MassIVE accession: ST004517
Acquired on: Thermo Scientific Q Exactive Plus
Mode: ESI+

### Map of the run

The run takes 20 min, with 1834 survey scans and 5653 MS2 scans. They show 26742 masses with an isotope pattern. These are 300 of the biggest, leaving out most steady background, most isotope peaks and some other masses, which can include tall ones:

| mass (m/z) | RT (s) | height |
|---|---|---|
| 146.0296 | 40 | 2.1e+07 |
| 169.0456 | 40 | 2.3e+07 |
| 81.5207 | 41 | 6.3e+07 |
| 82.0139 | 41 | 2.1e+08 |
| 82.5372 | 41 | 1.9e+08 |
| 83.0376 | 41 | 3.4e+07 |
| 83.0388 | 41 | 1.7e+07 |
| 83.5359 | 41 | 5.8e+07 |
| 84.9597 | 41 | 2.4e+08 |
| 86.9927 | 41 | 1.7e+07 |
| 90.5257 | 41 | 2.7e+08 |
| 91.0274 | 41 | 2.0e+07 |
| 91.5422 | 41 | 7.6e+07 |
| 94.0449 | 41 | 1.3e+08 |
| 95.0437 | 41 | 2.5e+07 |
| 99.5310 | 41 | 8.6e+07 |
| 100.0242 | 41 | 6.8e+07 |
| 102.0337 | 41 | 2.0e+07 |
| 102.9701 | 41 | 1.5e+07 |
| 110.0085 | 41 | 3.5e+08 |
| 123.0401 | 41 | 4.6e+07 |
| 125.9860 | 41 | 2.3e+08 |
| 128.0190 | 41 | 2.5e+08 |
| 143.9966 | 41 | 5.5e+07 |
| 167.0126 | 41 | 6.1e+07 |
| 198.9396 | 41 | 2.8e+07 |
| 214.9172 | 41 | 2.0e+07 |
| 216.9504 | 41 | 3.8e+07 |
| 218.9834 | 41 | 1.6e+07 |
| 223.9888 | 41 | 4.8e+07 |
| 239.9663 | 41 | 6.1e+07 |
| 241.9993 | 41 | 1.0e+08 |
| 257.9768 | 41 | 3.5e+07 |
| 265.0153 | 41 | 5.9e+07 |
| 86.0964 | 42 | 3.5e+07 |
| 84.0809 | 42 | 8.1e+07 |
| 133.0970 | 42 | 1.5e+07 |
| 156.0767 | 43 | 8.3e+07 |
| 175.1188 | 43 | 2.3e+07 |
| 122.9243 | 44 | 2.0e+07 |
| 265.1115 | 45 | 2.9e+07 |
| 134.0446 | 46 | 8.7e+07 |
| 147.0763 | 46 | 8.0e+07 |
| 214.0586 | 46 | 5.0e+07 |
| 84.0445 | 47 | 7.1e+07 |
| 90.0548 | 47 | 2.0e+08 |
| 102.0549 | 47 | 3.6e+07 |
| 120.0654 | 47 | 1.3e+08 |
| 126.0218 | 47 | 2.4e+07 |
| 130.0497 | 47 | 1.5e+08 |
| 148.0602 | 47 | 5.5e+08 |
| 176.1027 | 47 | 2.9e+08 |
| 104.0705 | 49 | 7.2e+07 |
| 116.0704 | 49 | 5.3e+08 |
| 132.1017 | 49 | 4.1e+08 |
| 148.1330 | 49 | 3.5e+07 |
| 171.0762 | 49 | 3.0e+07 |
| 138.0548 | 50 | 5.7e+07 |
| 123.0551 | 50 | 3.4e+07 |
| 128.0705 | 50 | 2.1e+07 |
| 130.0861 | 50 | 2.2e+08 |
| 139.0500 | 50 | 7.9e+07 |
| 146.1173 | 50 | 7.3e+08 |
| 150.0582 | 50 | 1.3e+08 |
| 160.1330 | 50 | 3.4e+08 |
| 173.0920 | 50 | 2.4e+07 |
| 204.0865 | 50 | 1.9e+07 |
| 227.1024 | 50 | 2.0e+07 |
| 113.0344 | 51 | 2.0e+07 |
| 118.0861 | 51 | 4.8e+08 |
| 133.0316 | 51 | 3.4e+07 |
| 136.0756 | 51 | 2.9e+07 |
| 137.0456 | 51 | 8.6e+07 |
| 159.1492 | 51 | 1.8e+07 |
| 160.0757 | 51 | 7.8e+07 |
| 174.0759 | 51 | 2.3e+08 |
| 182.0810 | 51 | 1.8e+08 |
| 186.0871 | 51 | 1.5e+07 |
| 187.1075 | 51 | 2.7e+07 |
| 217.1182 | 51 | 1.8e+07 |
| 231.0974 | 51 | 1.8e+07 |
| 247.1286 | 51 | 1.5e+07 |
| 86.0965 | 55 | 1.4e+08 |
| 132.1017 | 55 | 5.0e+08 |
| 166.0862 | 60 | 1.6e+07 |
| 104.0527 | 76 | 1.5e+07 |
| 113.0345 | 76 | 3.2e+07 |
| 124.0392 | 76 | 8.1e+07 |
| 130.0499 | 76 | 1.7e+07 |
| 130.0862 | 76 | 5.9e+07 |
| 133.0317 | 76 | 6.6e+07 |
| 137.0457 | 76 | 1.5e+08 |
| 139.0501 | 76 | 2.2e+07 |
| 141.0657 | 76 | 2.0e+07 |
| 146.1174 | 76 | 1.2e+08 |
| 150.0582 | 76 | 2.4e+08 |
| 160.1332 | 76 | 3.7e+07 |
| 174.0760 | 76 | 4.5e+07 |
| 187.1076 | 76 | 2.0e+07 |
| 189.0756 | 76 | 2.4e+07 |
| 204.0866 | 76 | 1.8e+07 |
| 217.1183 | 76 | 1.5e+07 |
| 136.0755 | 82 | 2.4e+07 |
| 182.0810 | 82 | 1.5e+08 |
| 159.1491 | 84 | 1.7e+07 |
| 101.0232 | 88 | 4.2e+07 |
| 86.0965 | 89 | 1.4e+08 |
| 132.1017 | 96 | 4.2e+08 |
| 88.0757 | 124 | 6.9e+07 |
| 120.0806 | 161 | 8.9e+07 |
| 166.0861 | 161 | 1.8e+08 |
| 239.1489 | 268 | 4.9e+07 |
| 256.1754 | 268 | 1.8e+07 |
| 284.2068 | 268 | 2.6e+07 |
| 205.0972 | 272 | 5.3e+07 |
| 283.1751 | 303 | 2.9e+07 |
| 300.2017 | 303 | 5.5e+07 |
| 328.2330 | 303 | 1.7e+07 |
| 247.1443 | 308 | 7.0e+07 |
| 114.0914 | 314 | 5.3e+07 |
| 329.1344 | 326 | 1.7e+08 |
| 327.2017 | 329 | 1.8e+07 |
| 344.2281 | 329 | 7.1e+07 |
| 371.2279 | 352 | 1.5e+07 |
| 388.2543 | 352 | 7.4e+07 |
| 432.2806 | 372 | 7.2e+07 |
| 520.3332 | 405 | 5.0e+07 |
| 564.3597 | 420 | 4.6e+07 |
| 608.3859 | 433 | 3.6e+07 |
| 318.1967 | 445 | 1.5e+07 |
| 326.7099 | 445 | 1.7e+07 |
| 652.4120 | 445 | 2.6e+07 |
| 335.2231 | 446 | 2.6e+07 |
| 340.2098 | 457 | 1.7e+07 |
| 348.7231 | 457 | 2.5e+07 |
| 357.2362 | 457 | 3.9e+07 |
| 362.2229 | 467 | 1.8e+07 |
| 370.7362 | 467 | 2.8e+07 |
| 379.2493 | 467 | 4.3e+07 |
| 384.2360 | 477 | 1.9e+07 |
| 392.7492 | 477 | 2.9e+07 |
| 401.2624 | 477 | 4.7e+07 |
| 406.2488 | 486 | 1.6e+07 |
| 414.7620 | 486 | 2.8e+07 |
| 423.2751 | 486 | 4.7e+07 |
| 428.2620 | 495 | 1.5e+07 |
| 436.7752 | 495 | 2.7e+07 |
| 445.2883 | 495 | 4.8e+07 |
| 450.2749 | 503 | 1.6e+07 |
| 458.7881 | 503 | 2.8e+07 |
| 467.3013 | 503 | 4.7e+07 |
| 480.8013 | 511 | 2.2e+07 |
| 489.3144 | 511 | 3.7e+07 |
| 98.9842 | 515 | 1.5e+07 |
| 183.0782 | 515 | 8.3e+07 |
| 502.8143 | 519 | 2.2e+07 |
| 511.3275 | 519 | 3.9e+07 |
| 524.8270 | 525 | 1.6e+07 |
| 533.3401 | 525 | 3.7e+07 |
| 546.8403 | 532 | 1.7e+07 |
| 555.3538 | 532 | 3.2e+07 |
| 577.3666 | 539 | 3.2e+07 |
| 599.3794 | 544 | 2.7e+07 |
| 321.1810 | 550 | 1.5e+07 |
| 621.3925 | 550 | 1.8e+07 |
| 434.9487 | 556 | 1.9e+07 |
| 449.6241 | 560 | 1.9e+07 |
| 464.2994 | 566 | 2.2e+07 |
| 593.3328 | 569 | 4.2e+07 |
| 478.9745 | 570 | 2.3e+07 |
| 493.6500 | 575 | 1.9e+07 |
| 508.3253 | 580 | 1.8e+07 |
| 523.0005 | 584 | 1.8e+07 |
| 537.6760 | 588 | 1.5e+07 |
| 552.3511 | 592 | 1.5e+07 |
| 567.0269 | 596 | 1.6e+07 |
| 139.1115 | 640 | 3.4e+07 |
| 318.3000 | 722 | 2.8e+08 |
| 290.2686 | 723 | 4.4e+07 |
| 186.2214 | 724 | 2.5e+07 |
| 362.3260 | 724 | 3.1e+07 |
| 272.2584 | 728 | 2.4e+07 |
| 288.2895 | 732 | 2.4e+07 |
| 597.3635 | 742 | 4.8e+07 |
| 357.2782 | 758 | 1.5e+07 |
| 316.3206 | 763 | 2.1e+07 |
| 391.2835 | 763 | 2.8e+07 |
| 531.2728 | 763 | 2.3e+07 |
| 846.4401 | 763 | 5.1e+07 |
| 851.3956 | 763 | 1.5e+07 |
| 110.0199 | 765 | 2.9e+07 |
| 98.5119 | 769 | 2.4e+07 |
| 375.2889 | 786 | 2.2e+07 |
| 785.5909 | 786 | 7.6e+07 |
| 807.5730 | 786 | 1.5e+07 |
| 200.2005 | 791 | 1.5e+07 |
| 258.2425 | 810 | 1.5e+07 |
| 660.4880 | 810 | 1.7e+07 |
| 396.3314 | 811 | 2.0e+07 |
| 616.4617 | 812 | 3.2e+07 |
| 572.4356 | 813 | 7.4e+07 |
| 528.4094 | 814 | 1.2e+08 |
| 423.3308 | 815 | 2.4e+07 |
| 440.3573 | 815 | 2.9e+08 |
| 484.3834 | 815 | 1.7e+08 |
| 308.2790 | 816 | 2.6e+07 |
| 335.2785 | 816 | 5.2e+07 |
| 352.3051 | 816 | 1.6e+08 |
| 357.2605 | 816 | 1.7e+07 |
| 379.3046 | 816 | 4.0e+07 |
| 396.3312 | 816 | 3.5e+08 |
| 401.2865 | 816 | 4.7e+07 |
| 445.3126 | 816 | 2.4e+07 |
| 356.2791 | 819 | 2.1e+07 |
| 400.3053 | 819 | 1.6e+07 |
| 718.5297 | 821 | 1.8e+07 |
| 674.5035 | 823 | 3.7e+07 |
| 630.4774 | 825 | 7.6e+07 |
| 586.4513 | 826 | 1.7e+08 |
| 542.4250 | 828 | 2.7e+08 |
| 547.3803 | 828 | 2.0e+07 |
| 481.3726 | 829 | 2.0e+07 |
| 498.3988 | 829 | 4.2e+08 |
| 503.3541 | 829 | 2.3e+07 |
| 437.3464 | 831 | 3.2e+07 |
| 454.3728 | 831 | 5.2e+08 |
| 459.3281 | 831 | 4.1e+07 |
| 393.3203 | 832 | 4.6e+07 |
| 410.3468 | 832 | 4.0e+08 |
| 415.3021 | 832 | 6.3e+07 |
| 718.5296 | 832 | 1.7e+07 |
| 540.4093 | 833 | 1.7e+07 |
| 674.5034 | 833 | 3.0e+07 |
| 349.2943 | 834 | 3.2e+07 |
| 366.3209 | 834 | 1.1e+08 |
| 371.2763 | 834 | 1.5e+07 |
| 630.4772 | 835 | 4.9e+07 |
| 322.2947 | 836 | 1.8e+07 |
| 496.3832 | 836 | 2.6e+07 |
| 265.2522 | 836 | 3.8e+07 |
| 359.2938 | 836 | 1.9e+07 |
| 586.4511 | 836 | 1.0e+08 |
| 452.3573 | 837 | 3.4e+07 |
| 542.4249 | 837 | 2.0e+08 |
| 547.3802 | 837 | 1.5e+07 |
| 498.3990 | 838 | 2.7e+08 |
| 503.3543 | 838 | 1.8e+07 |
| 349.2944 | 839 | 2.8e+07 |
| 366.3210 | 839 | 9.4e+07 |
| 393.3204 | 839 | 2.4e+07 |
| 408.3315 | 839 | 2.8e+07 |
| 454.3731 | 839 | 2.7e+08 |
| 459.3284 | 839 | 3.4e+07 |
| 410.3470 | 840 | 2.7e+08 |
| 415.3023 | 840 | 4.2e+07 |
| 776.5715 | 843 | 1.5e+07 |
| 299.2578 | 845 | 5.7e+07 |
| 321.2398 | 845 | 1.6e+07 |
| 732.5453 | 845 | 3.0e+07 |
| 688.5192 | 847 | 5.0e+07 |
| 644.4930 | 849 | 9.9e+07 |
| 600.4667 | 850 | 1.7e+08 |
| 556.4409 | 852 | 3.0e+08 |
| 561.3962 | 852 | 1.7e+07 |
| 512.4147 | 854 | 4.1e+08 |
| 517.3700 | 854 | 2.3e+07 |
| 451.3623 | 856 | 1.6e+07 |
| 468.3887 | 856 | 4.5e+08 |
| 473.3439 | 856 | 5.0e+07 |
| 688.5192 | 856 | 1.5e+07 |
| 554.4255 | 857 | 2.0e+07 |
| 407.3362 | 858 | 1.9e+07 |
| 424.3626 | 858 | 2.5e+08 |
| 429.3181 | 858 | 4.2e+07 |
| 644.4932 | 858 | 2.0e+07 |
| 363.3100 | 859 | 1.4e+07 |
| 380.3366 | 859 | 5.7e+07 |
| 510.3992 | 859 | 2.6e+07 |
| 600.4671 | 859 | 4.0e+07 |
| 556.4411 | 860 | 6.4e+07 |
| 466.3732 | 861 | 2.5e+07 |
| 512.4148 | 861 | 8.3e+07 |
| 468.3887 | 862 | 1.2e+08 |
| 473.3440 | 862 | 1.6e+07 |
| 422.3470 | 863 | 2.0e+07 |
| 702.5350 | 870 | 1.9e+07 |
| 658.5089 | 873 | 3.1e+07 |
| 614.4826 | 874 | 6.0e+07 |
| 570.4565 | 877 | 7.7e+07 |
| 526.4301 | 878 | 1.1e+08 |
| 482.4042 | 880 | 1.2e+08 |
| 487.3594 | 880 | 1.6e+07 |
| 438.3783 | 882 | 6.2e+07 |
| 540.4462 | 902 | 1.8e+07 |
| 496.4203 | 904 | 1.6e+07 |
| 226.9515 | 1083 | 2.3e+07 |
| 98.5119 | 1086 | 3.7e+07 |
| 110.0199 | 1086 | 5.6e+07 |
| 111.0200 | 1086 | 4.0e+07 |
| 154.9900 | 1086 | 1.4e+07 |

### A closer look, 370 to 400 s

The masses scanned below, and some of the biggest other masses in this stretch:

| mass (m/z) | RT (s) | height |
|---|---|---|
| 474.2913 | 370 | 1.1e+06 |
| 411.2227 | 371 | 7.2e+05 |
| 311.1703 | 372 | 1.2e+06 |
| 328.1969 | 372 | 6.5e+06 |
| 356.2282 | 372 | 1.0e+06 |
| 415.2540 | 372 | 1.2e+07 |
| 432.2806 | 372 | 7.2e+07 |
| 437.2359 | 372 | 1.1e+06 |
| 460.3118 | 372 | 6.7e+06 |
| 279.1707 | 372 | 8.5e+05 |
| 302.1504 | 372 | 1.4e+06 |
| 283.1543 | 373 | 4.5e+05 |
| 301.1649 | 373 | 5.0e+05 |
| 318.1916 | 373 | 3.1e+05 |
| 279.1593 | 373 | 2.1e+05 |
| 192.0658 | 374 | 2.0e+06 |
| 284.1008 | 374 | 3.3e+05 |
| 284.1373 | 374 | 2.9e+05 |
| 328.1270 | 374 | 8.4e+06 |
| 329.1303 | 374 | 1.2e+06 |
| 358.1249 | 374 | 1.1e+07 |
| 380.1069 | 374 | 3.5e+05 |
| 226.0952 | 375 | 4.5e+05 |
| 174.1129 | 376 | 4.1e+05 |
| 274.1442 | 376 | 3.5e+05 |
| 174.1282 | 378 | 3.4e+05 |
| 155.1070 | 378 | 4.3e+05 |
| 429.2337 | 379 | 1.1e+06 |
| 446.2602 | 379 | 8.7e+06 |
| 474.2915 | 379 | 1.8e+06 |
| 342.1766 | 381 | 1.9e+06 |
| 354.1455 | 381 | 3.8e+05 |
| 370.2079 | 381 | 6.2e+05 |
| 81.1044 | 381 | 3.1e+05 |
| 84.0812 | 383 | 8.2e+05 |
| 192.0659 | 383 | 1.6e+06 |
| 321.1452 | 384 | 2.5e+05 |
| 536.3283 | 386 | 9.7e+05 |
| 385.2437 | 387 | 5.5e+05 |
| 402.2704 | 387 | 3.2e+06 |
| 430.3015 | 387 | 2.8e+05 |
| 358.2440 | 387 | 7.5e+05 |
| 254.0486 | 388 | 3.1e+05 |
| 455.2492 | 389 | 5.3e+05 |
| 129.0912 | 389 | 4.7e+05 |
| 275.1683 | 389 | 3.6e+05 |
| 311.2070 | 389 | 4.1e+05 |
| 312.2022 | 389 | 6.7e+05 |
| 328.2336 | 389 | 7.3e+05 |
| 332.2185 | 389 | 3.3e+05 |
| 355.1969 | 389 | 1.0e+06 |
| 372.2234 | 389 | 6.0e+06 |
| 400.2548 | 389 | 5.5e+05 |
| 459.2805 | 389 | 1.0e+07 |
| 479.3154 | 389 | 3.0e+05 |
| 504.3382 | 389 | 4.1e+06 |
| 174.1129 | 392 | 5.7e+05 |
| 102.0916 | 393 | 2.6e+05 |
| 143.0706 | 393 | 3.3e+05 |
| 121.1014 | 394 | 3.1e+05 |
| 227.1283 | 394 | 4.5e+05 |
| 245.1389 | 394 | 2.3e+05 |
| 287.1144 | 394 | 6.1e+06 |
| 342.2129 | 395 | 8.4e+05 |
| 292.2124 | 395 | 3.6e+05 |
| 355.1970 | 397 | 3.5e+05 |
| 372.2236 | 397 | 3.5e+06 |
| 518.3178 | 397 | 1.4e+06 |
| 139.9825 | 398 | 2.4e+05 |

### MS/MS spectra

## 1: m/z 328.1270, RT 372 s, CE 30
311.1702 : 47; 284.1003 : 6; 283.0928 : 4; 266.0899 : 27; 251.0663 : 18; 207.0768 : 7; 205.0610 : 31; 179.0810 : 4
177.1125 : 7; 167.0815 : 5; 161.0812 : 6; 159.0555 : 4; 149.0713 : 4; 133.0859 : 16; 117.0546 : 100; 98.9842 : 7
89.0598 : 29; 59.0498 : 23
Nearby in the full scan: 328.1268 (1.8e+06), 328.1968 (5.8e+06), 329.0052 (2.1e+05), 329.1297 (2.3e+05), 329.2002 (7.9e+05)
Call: Fragments with one fitting formula: 117.0546 C5H9O3+, 89.0598 C4H9O2+, 59.0498 C3H7O+. Formula: undetermined. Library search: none. The spectrum may be mixed.

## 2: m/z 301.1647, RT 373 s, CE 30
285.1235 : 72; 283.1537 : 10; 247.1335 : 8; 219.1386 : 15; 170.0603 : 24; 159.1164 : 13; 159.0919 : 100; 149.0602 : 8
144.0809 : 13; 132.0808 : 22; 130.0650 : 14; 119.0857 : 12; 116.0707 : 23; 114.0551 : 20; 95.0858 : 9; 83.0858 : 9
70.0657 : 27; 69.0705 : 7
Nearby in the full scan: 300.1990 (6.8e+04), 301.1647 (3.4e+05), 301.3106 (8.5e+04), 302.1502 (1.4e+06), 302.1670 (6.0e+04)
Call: Likely formula C16H20N4O2 ([M+H]+, ion C16H21N4O2+).
Annotated peaks:
69.0705 = C5H9+
70.0657 = C4H8N+
83.0858 = C6H11+
95.0858 = C7H11+
114.0551 = C5H8NO2+
116.0707 = C5H10NO2+
119.0857 = C9H11+
130.0650 = C9H8N+
132.0808 = C9H10N+
144.0809 = C10H10N+
149.0602 = C9H9O2+
159.0919 = C10H11N2+
159.1164 = C12H15+
170.0603 = C11H8NO+
219.1386 = C14H19O2+ (loss of C2H2N4)

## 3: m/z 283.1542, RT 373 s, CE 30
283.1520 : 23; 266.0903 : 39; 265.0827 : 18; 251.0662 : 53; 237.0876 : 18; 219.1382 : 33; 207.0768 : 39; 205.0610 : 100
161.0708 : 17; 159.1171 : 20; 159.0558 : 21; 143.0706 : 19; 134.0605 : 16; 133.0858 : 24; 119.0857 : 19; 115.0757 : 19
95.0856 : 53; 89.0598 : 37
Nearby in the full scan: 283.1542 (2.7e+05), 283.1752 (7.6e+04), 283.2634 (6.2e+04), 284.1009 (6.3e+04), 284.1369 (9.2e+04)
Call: The ion is C15H23O5+. This scan alone may not settle the call. Much of the strong signal is not assigned to this ion.

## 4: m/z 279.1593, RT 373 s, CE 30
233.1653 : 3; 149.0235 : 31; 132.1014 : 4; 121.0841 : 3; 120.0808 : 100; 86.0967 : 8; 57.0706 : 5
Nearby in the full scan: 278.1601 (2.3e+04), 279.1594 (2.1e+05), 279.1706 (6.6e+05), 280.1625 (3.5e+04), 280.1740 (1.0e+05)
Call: Fragments with one fitting formula: 120.0808 C8H10N+, 86.0967 C5H12N+, 57.0706 C4H9+. Formula: undetermined. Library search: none. The spectrum may be mixed.

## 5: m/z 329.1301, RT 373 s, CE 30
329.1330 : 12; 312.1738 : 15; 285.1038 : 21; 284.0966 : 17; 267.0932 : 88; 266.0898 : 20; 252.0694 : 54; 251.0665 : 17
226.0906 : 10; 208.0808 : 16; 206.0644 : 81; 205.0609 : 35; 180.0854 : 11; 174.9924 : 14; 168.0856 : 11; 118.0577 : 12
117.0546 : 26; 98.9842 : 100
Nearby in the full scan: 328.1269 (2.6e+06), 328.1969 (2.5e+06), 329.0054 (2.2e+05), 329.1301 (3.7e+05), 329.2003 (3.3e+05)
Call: Fragments with one fitting formula: 117.0546 C5H9O3+. Formula: undetermined. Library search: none. The spectrum may be mixed.

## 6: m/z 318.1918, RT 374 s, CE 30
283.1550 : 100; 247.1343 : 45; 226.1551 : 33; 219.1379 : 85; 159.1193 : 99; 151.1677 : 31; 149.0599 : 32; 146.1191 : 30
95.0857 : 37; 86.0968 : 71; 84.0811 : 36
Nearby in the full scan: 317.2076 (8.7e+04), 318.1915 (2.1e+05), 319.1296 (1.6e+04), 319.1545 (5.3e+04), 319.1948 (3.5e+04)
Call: Tentative composition C16H24N5O2+. This ion alone may not settle the call.
Annotated peaks:
84.0811 = C5H10N+
86.0968 = C5H12N+
95.0857 = C7H11+
149.0599 = C9H9O2+
226.1551 = C11H20N3O2+ (loss of C5H4N2)
283.1550 = C16H19N4O+ (loss of H2O + NH3)

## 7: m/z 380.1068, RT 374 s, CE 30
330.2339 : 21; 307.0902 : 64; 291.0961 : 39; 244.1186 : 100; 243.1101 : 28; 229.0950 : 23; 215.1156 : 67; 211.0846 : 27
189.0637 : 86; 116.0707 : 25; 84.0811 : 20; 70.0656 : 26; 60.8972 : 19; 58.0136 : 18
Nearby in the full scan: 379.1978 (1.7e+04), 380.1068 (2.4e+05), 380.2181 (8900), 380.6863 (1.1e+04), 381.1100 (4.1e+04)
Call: Fragments with one fitting formula: 116.0707 C5H10NO2+, 84.0811 C5H10N+, 70.0656 C4H8N+. Tentative formulas, best first: C14H19N3NaO8+ 0.47. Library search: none.

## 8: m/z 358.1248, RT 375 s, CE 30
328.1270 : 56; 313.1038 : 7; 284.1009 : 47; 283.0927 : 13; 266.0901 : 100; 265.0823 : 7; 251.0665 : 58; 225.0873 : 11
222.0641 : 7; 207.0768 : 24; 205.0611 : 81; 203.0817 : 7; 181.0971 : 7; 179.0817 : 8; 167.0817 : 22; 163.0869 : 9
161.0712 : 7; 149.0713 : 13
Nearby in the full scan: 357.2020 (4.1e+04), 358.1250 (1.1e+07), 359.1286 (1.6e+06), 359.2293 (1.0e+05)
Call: Losses from the precursor: C2H5NO2 to 283.0927. Tentative formulas, best first: C14H20N3O8+ 0.74; C15H24N3O3S2+ 0.10. Top candidate: [M+H]+ of C14H19N3O8. If C14H20N3O8+: assigned ions: 313.1038 C13H17N2O7+, 283.0927 C12H15N2O6+, 265.0823 C12H13N2O5+, 251.0665 C11H11N2O5+, 225.0873 C10H13N2O4+, 207.0768 C10H11N2O3+, 205.0611 C10H9N2O3+, 203.0817 C11H11N2O2+, 181.0971 C9H13N2O2+, 179.0817 C9H11N2O2+, 167.0817 C8H11N2O2+, 163.0869 C9H11N2O+, 161.0712 C9H9N2O+, 149.0713 C8H9N2O+. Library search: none.

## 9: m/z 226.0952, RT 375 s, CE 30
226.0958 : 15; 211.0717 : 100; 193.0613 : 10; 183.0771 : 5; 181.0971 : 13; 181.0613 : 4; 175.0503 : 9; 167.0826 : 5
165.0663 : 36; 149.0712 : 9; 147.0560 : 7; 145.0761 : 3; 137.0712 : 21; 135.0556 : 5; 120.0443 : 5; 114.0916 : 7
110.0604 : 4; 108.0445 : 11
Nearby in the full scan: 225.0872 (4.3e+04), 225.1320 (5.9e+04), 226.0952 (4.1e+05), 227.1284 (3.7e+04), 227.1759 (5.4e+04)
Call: Fragments with one fitting formula: 137.0712 C7H9N2O+, 114.0916 C6H12NO+, 108.0445 C6H6NO+. Formula: undetermined. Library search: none.

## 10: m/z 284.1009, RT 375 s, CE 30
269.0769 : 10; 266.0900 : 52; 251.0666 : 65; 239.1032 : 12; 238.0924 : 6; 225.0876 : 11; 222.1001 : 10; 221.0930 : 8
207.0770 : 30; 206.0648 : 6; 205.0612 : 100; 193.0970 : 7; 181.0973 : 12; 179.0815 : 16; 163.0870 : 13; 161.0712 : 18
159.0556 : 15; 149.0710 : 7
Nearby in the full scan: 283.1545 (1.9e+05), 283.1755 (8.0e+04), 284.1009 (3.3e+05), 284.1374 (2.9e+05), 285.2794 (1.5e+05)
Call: Losses from the precursor: H2O to 266.0900. Formula: undetermined. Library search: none. The spectrum may be mixed.

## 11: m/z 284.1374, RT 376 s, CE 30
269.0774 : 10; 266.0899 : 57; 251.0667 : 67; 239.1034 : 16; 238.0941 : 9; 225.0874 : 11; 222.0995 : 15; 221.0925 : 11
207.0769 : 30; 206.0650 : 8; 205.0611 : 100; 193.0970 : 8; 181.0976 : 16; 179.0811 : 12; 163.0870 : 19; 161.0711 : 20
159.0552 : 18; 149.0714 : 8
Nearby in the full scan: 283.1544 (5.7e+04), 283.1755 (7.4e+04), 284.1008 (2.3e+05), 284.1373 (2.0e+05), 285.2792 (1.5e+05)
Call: Formula: undetermined. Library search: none. The spectrum may be mixed.

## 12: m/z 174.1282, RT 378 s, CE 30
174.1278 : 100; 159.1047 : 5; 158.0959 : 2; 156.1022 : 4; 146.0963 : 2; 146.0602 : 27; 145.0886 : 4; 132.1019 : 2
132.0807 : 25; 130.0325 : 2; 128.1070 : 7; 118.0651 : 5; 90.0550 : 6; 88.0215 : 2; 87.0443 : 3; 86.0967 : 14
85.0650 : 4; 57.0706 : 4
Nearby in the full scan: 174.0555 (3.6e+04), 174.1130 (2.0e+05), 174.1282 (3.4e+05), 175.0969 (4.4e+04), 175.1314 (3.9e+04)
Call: The ion is C12H16N+.
Candidates for C12H15N [M+H]+, with the chance of each:
18% 2,2,4-Trimethyl-1,2-dihydroquinoline, CC1=CC(C)(C)Nc2ccccc21
82% other
Annotated peaks:
57.0706 = C4H9+
86.0967 = C5H12N+ (loss of C7H4)
118.0651 = C8H8N+ (loss of C4H8)
132.0807 = C9H10N+ (loss of C3H6)
145.0886 = C10H11N+•
146.0963 = C10H12N+ (loss of C2H4)
158.0959 = C11H12N+ (loss of CH4)
159.1047 = C11H13N+•
174.1278 = C12H16N+ precursor

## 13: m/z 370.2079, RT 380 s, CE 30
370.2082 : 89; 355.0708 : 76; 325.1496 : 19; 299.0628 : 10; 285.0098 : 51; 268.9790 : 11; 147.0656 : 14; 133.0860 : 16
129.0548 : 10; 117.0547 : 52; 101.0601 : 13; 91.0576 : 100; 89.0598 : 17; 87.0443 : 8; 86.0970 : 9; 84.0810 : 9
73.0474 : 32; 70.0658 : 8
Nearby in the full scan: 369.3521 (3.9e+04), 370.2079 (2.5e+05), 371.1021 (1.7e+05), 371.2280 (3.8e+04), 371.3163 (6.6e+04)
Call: Likely magnesium adduct ion: MgC14H35N2O5Cl+.

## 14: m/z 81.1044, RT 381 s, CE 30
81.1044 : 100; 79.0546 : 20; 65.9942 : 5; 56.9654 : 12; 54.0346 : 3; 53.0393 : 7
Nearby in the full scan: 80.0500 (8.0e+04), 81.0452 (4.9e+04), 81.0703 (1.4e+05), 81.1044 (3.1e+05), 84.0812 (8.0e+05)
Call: Formula: undetermined. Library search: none.

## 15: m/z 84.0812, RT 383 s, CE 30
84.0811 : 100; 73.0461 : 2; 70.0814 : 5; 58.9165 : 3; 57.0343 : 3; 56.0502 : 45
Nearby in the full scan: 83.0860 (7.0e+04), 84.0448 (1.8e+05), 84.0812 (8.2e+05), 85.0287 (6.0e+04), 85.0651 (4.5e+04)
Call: Tentative composition C5H10N+.
Candidates for C5H9N [M+H]+, with the chance of each:
33% Pentanenitrile, CCCCC#N
4% 2-Methylbutyronitrile, CCC(C)C#N
63% other
Annotated peaks:
56.0502 = C3H6N+ (loss of C2H4)
84.0811 = C5H10N+ precursor

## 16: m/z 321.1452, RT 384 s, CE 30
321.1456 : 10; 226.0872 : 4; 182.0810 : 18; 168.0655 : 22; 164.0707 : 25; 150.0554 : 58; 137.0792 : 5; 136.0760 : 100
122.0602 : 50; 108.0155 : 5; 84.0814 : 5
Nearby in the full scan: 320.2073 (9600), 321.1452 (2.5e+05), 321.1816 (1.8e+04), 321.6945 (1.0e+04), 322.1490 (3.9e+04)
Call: Tentative composition C16H21N2O5+. This spectrum alone may not be enough to confirm it.
Annotated peaks:
84.0814 = C5H10N+
122.0602 = C7H8NO+
136.0760 = C8H10NO+
150.0554 = C8H8NO2+
164.0707 = C9H10NO2+
168.0655 = C8H10NO3+
182.0810 = C9H12NO3+
226.0872 = C14H12NO2+
321.1456 = C16H21N2O5+ precursor

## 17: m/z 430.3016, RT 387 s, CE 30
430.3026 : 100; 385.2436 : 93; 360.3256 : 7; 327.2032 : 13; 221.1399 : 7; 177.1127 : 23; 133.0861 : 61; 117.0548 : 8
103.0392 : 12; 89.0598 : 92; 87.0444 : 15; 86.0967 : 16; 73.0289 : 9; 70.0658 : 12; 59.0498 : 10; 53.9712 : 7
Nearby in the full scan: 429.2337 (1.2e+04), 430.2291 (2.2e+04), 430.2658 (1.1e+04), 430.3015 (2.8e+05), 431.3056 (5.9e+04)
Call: Tentative composition C19H44NO9+.
Candidates for C19H40O9 [M+NH4]+, with the chance of each:
12% CC(C)OCCOCCOCCOCCOCCOCCOCCOCCO
4% CCCOCCOCCOCCOCCOCCOCCOCCOCCO
84% other
Annotated peaks:
59.0498 = C3H7O+
73.0289 = C3H5O2+
87.0444 = C4H7O2+
89.0598 = C4H9O2+
103.0392 = C4H7O3+
117.0548 = C5H9O3+
177.1127 = C8H17O4+
385.2436 = C17H37O9+ (loss of C2H7N)
430.3026 = C19H44NO9+ precursor

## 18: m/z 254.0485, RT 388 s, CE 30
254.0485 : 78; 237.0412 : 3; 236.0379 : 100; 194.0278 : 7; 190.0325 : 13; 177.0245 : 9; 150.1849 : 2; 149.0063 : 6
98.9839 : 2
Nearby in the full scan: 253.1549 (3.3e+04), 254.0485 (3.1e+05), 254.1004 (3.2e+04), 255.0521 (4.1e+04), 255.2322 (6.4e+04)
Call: Likely formula C11H11NO4S ([M+H]+, ion C11H12NO4S+).
Annotated peaks:
149.0063 = C8H5OS+
190.0325 = C10H8NOS+ (loss of CH2O2 + H2O)
194.0278 = C9H8NO2S+ (loss of C2H4O2)
236.0379 = C11H10NO3S+ (loss of H2O)
254.0485 = C11H12NO4S+ precursor

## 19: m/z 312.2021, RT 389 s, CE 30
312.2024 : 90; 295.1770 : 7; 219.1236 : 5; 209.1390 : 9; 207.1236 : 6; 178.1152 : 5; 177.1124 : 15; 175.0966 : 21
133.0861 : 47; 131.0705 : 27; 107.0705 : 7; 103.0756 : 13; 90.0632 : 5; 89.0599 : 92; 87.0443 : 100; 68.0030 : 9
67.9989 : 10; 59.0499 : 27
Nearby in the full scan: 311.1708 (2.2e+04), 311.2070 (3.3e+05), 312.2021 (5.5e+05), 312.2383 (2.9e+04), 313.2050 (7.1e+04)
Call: Likely formula C13H26O7 ([M+NH4]+, ion C13H30NO7+).
Candidates for C13H26O7 [M+NH4]+, with the chance of each:
29% COCCOCCOCCOCCOCCC(=O)OC
4% OCCOCCOCCOCCOCCOCC1CO1
4% COCCOCCOCCOCCOCCOCC=O
63% other
Annotated peaks:
59.0499 = C3H7O+
87.0443 = C4H7O2+
89.0599 = C4H9O2+
103.0756 = C5H11O2+
107.0705 = C4H11O3+
131.0705 = C6H11O3+
177.1124 = C8H17O4+
207.1236 = C9H19O5+
209.1390 = C9H21O5+
219.1236 = C10H19O5+
312.2024 = C13H30NO7+ precursor

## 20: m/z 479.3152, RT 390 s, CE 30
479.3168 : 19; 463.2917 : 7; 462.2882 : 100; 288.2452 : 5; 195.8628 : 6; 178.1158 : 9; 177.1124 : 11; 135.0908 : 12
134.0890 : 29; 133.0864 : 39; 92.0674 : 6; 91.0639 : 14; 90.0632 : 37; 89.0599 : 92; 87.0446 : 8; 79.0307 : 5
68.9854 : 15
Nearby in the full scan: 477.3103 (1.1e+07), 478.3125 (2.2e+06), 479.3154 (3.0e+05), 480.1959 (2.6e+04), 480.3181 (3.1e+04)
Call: Losses from the precursor: NH3 to 462.2882. Fragments with one fitting formula: 89.0599 C4H9O2+, 87.0446 C4H7O2+. Formula: undetermined. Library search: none.

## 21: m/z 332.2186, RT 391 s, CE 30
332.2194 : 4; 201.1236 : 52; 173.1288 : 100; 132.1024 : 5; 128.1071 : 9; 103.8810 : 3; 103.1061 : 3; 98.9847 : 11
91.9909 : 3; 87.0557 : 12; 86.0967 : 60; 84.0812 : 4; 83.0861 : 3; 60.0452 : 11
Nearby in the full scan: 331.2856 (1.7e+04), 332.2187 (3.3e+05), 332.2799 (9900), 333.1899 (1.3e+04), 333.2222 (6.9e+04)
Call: Likely formula C15H29N3O5 ([M+H]+, ion C15H30N3O5+). Class: Carboxylic acids and derivatives.
Candidates for C15H29N3O5 [M+H]+, with the chance of each:
16% Ser-Ile-Ile, CCC(C)C(NC(=O)C(NC(=O)C(N)CO)C(C)CC)C(=O)O
10% Ser-Ile-Leu, CCC(C)C(NC(=O)C(N)CO)C(=O)NC(CC(C)C)C(=O)O
4% Ser-Leu-Leu, CC(C)CC(NC(=O)C(CC(C)C)NC(=O)C(N)CO)C(=O)O
4% Ser-Leu-Ile, CCC(C)C(NC(=O)C(CC(C)C)NC(=O)C(N)CO)C(=O)O
66% other
Annotated peaks:
60.0452 = C2H6NO+
84.0812 = C5H10N+
86.0967 = C5H12N+
87.0557 = C3H7N2O+
128.1071 = C7H14NO+
132.1024 = C6H14NO2+
173.1288 = C8H17N2O2+
201.1236 = C9H17N2O3+
332.2194 = C15H30N3O5+ precursor

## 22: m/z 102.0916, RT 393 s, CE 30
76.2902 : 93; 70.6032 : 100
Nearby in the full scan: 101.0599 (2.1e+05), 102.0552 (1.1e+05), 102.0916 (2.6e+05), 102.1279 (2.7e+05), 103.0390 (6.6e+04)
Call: Tentative composition C5H12NO+. This scan alone may not settle the call. Much of the strong signal is not assigned to this ion. The spectrum may be mixed.

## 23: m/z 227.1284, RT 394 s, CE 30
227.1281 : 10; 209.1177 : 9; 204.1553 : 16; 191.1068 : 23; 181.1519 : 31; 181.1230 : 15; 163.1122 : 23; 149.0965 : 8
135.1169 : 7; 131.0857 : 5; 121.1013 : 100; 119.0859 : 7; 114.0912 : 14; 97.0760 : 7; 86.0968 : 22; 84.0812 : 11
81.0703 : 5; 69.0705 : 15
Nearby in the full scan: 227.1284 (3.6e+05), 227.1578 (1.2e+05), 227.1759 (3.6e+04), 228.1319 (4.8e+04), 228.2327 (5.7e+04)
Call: Losses from the precursor: 2 H2O to 191.1068, CH2O2 to 181.1230, CH2O2 + H2O to 163.1122. Fragments with one fitting formula: 163.1122 C11H15O+, 149.0965 C10H13O+, 135.1169 C10H15+, 121.1013 C9H13+, 119.0859 C9H11+, 97.0760 C5H9N2+, 86.0968 C5H12N+, 84.0812 C5H10N+, 81.0703 C6H9+, 69.0705 C5H9+. Formula: undetermined. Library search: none.

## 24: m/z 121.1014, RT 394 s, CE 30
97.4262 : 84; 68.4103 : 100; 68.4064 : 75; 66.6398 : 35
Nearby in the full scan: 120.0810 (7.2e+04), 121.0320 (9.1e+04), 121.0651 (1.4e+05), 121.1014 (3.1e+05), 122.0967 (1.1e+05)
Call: The ion is C9H13+. May be an in-source fragment. Much of the strong signal is not assigned to this ion.

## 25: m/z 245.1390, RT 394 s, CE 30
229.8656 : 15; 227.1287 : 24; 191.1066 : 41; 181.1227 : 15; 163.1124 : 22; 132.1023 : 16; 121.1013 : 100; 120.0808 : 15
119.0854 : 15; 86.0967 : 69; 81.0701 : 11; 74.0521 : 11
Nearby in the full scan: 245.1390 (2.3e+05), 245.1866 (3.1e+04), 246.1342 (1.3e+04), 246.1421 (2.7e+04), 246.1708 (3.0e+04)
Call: Losses from the precursor: H2O to 227.1287, 3 H2O to 191.1066, CH2O2 + H2O to 181.1227. Fragments with one fitting formula: 121.1013 C9H13+, 120.0808 C8H10N+, 86.0967 C5H12N+, 81.0701 C6H9+. Formula: undetermined. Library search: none.

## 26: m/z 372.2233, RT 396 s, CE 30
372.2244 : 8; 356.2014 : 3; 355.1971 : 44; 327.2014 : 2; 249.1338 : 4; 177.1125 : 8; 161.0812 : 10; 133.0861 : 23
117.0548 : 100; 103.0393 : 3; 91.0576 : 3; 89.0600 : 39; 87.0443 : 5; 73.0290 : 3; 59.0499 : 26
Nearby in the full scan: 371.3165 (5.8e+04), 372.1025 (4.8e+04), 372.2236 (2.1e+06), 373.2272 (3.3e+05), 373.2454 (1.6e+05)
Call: [M+NH4]+ of C15H30O9, probably COC(=O)COCCOCCOCCOCCOCCOCCO. Class: Carboxylic acids and derivatives.
Candidates for C15H30O9 [M+NH4]+, with the chance of each:
72% COC(=O)COCCOCCOCCOCCOCCOCCO
5% O=C(O)CCOCCOCCOCCOCCOCCOCCO
23% other
Annotated peaks:
59.0499 = C3H7O+
87.0443 = C4H7O2+
89.0600 = C4H9O2+ (piece *CCOCCO)
117.0548 = C5H9O3+
161.0812 = C7H13O4+
177.1125 = C8H17O4+ (piece *CCOCCOCCOCCO)
355.1971 = C15H31O9+ (loss of NH3)
372.2244 = C15H34NO9+ precursor

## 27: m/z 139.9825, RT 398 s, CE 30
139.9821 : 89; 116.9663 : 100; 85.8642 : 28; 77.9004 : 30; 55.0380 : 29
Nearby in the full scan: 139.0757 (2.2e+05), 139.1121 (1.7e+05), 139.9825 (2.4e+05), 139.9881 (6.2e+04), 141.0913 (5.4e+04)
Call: Reads as inorganic or metal-containing ion.

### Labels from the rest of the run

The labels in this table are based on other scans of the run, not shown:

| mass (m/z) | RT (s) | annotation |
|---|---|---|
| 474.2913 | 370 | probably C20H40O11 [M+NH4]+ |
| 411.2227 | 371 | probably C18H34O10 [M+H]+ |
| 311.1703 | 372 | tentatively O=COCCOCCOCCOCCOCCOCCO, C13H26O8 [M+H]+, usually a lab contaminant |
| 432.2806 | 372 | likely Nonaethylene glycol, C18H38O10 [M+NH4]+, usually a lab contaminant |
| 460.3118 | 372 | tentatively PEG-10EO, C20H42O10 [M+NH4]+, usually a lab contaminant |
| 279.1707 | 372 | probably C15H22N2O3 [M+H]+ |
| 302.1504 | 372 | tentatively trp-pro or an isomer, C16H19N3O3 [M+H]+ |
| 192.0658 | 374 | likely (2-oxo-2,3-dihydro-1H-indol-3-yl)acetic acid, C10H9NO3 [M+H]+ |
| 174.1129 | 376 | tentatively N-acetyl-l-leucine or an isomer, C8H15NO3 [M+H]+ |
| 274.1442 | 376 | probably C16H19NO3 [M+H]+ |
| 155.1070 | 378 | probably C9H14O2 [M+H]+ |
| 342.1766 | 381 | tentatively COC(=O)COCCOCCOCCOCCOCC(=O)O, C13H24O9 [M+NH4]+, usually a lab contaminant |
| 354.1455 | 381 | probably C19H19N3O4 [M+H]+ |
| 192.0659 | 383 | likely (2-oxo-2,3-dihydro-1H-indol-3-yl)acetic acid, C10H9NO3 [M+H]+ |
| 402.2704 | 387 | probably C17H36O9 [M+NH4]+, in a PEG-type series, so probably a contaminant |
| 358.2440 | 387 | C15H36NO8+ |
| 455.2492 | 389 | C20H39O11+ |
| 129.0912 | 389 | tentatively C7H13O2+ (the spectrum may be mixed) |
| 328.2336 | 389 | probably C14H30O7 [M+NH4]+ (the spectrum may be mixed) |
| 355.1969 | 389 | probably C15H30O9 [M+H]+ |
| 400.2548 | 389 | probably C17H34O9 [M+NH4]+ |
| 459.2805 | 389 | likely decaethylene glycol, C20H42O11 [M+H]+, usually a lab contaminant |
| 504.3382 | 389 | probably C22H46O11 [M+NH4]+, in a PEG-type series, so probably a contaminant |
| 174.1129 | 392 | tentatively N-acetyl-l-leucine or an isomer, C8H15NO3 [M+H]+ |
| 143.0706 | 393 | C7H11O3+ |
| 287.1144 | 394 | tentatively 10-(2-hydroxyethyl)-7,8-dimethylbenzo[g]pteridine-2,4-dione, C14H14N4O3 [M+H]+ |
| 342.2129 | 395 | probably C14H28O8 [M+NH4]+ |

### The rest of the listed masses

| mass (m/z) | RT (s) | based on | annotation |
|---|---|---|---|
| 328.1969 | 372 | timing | probably [M+NH4]+ of the molecule that gives 311.1703 (tentatively O=COCCOCCOCCOCCOCCOCCO), usually a lab contaminant |
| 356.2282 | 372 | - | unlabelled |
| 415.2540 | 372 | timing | probably [M+H]+ of the molecule that gives 432.2806 (likely Nonaethylene glycol), usually a lab contaminant |
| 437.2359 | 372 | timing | probably [M+Na]+ of the molecule that gives 432.2806 (likely Nonaethylene glycol), usually a lab contaminant |
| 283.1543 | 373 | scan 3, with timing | C15H23O5+, probably an in-source fragment of the molecule that gives 318.1916 (tentatively C16H24N5O2+) |
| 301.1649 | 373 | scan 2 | probably C16H20N4O2 [M+H]+ |
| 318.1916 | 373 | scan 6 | tentatively C16H24N5O2+ |
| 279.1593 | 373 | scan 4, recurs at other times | unlabelled (perhaps background, or a peak's tail) |
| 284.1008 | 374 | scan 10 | unlabelled |
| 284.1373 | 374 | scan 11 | unlabelled |
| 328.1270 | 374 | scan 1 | unlabelled |
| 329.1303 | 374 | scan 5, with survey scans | probably an isotope peak of 328.1270 |
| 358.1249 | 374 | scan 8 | unlabelled |
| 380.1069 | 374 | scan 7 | unlabelled |
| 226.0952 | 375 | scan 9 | unlabelled |
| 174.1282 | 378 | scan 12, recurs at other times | C12H16N+ (perhaps background, or a peak's tail) |
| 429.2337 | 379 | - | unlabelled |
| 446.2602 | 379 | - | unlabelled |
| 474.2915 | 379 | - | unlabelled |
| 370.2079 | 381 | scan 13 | probably a magnesium adduct ion |
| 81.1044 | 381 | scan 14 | unlabelled |
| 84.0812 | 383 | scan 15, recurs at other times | tentatively C5H10N+ (perhaps background, or a peak's tail) |
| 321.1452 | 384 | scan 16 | tentatively C16H21N2O5+ |
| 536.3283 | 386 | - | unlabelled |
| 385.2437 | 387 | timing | probably [M+H]+ of the molecule that gives 402.2704 (C17H36O9), in a PEG-type series, so probably a contaminant |
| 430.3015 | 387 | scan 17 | tentatively C19H44NO9+ |
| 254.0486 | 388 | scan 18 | probably C11H11NO4S [M+H]+ |
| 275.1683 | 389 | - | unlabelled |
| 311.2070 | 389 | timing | probably [M+H]+ of the molecule that gives 328.2336 (C14H30O7) |
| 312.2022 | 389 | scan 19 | probably C13H26O7 [M+NH4]+ |
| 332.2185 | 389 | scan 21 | probably C15H29N3O5 [M+H]+ |
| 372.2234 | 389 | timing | probably [M+NH4]+ of the molecule that gives 355.1969 (C15H30O9) |
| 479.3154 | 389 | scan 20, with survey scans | probably an isotope peak of 476.3070 |
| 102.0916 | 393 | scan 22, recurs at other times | tentatively C5H12NO+ (the spectrum may be mixed) (perhaps background, or a peak's tail) |
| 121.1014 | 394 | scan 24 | probably C9H13+ (the spectrum may be mixed) |
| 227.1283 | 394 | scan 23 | unlabelled |
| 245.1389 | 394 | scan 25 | unlabelled |
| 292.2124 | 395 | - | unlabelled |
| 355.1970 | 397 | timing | probably [M+H]+ of the molecule that gives 372.2236 (likely COC(=O)COCCOCCOCCOCCOCCOCCO), usually a lab contaminant |
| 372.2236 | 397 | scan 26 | likely COC(=O)COCCOCCOCCOCCOCCOCCO, C15H30O9 [M+NH4]+, usually a lab contaminant |
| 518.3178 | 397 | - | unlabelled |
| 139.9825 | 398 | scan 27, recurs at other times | probably an inorganic or metal-containing ion (perhaps background, or a peak's tail) |

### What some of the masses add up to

- At 372 s, 3 masses probably come from one molecule, likely Nonaethylene glycol (C18H38O10), usually a lab contaminant: 432.2806 [M+NH4]+, 415.2540 [M+H]+ and 437.2359 [M+Na]+.
- At 372 s, 2 masses probably come from one molecule, tentatively O=COCCOCCOCCOCCOCCOCCO (C13H26O8), usually a lab contaminant: 311.1703 [M+H]+ and 328.1969 [M+NH4]+.
- At 387 s, 2 masses probably come from one molecule, C17H36O9, in a PEG-type series, so probably a contaminant: 402.2704 [M+NH4]+ and 385.2437 [M+H]+.
- At 389 s, 2 masses probably come from one molecule, C15H30O9: 355.1969 [M+H]+ and 372.2234 [M+NH4]+.
- At 389 s, 2 masses probably come from one molecule, C14H30O7: 328.2336 [M+NH4]+ and 311.2070 [M+H]+.
- At 397 s, 2 masses probably come from one molecule, likely COC(=O)COCCOCCOCCOCCOCCOCCO (C15H30O9), usually a lab contaminant: 372.2236 [M+NH4]+ and 355.1970 [M+H]+.